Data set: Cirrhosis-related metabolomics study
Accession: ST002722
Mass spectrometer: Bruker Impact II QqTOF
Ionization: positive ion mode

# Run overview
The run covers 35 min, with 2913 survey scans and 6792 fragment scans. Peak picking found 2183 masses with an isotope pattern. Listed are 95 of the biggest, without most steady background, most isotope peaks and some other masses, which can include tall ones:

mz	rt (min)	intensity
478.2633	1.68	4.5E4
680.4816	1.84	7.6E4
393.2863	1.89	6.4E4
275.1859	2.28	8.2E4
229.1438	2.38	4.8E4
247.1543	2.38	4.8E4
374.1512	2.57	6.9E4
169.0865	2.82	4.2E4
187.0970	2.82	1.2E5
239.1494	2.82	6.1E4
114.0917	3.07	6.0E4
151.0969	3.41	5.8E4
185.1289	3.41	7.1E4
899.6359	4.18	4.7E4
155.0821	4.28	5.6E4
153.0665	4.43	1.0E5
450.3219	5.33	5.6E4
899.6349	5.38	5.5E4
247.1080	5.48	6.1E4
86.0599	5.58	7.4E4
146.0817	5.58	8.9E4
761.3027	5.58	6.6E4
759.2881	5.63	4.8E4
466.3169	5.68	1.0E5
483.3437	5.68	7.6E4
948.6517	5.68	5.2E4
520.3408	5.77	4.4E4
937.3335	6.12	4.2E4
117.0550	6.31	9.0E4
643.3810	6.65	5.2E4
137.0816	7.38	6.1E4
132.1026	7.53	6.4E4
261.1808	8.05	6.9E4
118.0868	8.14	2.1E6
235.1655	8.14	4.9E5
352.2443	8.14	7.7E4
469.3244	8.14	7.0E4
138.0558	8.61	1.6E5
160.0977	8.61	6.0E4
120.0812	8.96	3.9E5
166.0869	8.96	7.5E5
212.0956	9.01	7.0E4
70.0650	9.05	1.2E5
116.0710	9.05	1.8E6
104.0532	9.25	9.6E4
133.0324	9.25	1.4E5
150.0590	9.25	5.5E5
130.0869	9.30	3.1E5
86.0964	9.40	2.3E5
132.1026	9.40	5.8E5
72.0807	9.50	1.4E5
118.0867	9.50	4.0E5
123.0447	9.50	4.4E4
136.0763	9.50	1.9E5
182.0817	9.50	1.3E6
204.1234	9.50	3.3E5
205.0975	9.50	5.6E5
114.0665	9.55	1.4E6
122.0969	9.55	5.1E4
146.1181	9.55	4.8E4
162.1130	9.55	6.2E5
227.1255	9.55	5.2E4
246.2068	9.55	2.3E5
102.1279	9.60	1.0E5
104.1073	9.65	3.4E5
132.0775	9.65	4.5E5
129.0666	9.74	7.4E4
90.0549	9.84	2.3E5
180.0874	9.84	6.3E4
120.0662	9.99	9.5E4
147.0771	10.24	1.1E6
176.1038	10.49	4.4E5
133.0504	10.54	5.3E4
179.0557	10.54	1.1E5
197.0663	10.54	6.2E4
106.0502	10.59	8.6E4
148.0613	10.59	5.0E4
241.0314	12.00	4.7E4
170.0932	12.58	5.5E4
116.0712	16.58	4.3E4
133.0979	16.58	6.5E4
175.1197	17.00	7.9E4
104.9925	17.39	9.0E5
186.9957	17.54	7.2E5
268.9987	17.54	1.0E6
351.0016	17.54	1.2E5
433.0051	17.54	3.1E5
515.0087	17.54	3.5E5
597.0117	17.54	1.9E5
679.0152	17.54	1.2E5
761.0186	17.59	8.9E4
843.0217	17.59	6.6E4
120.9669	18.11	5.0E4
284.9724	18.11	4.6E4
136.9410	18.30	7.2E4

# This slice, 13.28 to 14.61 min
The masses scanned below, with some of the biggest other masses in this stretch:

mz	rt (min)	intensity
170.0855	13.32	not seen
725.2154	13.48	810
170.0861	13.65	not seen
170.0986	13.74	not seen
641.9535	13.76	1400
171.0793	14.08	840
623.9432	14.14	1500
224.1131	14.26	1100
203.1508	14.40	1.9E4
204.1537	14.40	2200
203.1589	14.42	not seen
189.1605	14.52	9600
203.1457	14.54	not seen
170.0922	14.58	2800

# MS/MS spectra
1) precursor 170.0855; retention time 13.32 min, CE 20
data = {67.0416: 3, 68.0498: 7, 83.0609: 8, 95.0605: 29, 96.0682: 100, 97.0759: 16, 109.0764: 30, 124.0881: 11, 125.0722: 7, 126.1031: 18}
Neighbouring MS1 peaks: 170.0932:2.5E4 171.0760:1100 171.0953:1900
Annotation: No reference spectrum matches. No confident formula.

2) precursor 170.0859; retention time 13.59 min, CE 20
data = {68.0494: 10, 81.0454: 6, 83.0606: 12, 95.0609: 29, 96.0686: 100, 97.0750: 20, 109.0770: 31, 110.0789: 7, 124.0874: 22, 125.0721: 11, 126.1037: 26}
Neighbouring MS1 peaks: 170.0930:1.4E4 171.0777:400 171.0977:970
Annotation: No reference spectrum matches. No confident formula. By mass alone: 95.0609 C5H7N2+.

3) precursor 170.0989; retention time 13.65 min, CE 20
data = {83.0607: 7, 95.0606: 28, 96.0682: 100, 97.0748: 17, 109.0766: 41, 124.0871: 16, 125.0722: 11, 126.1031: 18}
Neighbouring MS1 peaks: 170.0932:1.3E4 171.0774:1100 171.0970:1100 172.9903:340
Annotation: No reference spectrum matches. No confident formula.

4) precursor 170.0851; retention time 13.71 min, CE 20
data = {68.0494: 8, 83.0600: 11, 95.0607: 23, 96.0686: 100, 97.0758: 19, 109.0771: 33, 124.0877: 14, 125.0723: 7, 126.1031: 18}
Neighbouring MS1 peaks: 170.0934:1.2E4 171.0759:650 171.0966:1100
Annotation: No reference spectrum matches. No confident formula.

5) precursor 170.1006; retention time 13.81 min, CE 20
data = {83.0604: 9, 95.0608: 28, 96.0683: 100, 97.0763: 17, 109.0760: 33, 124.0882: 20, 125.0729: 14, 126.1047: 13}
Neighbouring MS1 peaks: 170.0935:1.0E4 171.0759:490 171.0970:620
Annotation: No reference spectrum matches. No confident formula.

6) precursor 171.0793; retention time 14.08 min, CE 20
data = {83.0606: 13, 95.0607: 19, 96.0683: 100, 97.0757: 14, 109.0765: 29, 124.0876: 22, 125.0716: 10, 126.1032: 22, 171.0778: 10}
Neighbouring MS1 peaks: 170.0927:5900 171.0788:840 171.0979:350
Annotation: Likely formula C7H10N2O3 ([M+H]+, ion C7H11N2O3+). Confidence 0.90.
Peak formulas, by exact mass:
- 171.0778 C7H11N2O3+ precursor
- 125.0716 C6H9N2O+
- 109.0765 C6H9N2+
- 97.0757 C5H9N2+
- 95.0607 C5H7N2+
- 83.0606 C4H7N2+

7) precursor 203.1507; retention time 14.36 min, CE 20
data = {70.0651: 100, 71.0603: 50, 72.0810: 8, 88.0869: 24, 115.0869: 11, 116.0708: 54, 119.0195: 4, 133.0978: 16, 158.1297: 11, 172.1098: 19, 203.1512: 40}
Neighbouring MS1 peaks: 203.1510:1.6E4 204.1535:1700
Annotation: Putatively Symmetric dimethylarginine (C8H18N4O2, [M+H]+): N(CCCC(N)C(=O)O)C(=NC)NC The spectrum does not separate it from N,N-dimethylarginine (CN(C)C(=N)NCCCC(N)C(=O)O). (Organic acids and derivatives > Carboxylic acids and derivatives).
Peak formulas, by exact mass:
- 203.1512 C8H19N4O2+ precursor
- 172.1098 C7H14N3O2+
- 158.1297 C7H16N3O+
- 133.0978 C5H13N2O2+
- 116.0708 C5H10NO2+
- 115.0869 C5H11N2O+
- 88.0869 C3H10N3+
- 72.0810 C4H10N+
- 71.0603 C3H7N2+
- 70.0651 C4H8N+

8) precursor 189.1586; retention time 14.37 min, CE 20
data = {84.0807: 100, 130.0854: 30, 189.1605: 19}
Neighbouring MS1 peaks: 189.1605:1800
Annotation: Ion formula C9H21N2O2+; adduct and structure open. Confidence 1.00. Likely class: Carboxylic acids and derivatives.
Peak formulas, by exact mass:
- 189.1605 C9H21N2O2+ precursor
- 130.0854 C6H12NO2+
- 84.0807 C5H10N+

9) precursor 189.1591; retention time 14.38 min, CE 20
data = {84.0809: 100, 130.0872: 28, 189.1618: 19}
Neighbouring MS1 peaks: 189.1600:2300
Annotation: Ion formula C9H21N2O2+; adduct and structure open. Confidence 1.00. Likely class: Carboxylic acids and derivatives.
Peak formulas, by exact mass:
- 189.1618 C9H21N2O2+ precursor
- 130.0872 C6H12NO2+
- 84.0809 C5H10N+

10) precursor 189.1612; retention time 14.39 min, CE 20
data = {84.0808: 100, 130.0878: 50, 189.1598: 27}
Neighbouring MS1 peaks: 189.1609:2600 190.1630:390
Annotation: Ion formula C9H21N2O2+; adduct and structure open. Confidence 1.00. Likely class: Carboxylic acids and derivatives.
Peak formulas, by exact mass:
- 189.1598 C9H21N2O2+ precursor
- 130.0878 C6H12NO2+
- 84.0808 C5H10N+

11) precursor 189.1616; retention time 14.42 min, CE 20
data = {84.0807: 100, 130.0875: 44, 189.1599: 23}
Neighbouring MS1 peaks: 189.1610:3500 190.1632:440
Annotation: Ion formula C9H21N2O2+; adduct and structure open. Confidence 1.00. Likely class: Carboxylic acids and derivatives.
Peak formulas, by exact mass:
- 189.1599 C9H21N2O2+ precursor
- 130.0875 C6H12NO2+
- 84.0807 C5H10N+

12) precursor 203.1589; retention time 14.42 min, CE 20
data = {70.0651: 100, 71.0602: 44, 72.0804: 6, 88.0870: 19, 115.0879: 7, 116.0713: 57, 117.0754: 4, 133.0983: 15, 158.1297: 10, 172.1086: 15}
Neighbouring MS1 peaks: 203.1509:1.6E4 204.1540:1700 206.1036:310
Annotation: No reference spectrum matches. No confident formula. By mass alone: 72.0804 C4H10N+, 71.0602 C3H7N2+, 70.0651 C4H8N+. Often a marker: 70.0651 (proline immonium); isomers are possible.

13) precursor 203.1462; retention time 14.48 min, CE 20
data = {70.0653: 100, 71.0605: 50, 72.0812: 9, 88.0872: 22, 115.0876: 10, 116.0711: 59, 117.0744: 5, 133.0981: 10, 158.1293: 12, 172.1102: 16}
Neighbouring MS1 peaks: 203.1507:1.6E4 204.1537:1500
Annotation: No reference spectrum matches. No confident formula.

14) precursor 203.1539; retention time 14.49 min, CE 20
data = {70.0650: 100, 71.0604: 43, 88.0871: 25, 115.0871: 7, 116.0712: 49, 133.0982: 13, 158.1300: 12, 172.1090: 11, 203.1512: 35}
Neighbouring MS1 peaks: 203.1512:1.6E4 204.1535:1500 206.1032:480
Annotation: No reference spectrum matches. No confident formula. By mass alone: 71.0604 C3H7N2+, 70.0650 C4H8N+. Often a marker: 70.0650 (proline immonium); isomers are possible.

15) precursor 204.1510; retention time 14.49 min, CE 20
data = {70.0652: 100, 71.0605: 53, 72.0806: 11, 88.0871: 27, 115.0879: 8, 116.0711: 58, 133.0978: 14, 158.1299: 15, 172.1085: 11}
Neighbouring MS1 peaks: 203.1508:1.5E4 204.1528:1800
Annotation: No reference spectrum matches. No confident formula. By mass alone: 72.0806 C4H10N+, 71.0605 C3H7N2+, 70.0652 C4H8N+. Often a marker: 70.0652 (proline immonium); isomers are possible.

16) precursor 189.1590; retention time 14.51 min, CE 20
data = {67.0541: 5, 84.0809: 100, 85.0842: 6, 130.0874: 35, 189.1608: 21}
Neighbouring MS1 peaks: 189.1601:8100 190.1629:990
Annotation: Ion formula C9H21N2O2+; adduct and structure open. Confidence 1.00. Likely class: Carboxylic acids and derivatives.
Peak formulas, by exact mass:
- 189.1608 C9H21N2O2+ precursor
- 130.0874 C6H12NO2+
- 84.0809 C5H10N+
- 67.0541 C5H7+

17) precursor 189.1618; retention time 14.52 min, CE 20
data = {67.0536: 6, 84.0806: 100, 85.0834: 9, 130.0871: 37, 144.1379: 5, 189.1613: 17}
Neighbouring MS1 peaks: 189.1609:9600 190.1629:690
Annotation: Ion formula C9H21N2O2+; adduct and structure open. Confidence 1.00. Likely class: Carboxylic acids and derivatives.
Peak formulas, by exact mass:
- 189.1613 C9H21N2O2+ precursor
- 144.1379 C8H18NO+
- 130.0871 C6H12NO2+
- 84.0806 C5H10N+
- 67.0536 C5H7+

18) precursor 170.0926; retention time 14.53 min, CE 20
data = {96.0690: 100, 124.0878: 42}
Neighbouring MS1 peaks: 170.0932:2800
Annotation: Likely formula C7H11N3O2 ([M+H]+, ion C7H12N3O2+). Confidence 0.98. Likely class: Carboxylic acids and derivatives.
Ranked candidates for C7H11N3O2 [M+H]+:
- 1-Methyl-L-histidine, Cn1cnc(CC(N)C(=O)O)c1 0.24
- 3-methylhistidine, Cn1cncc1CC(N)C(=O)O 0.20
- none of these 0.56
Peak formulas, by exact mass:
- 124.0878 C6H10N3+

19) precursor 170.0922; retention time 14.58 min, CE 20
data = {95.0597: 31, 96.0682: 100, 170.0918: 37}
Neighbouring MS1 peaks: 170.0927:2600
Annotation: Likely formula C7H11N3O2 ([M+H]+, ion C7H12N3O2+). Confidence 0.92. Likely class: Carboxylic acids and derivatives. This scan alone may not settle the call.
Ranked candidates for C7H11N3O2 [M+H]+:
- 1-Methyl-L-histidine, Cn1cnc(CC(N)C(=O)O)c1 0.44
- 3-methylhistidine, Cn1cncc1CC(N)C(=O)O 0.18
- none of these 0.38
Peak formulas, by exact mass:
- 170.0918 C7H12N3O2+ precursor
- 95.0597 C5H7N2+

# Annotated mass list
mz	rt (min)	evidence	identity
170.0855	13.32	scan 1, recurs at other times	unknown (perhaps background, or a peak's tail)
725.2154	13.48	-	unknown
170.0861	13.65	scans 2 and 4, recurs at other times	unknown (perhaps background, or a peak's tail)
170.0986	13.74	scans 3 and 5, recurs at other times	unknown (perhaps background, or a peak's tail)
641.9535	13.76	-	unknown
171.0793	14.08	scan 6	probably C7H10N2O3 [M+H]+
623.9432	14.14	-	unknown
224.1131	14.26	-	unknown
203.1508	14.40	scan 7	putatively Symmetric dimethylarginine or an isomer, C8H18N4O2 [M+H]+
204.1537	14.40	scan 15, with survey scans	probably an isotope peak of 203.1508
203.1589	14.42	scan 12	unknown
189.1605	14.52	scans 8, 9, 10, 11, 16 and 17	C9H21N2O2+
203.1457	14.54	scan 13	unknown
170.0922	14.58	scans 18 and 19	probably C7H11N3O2 [M+H]+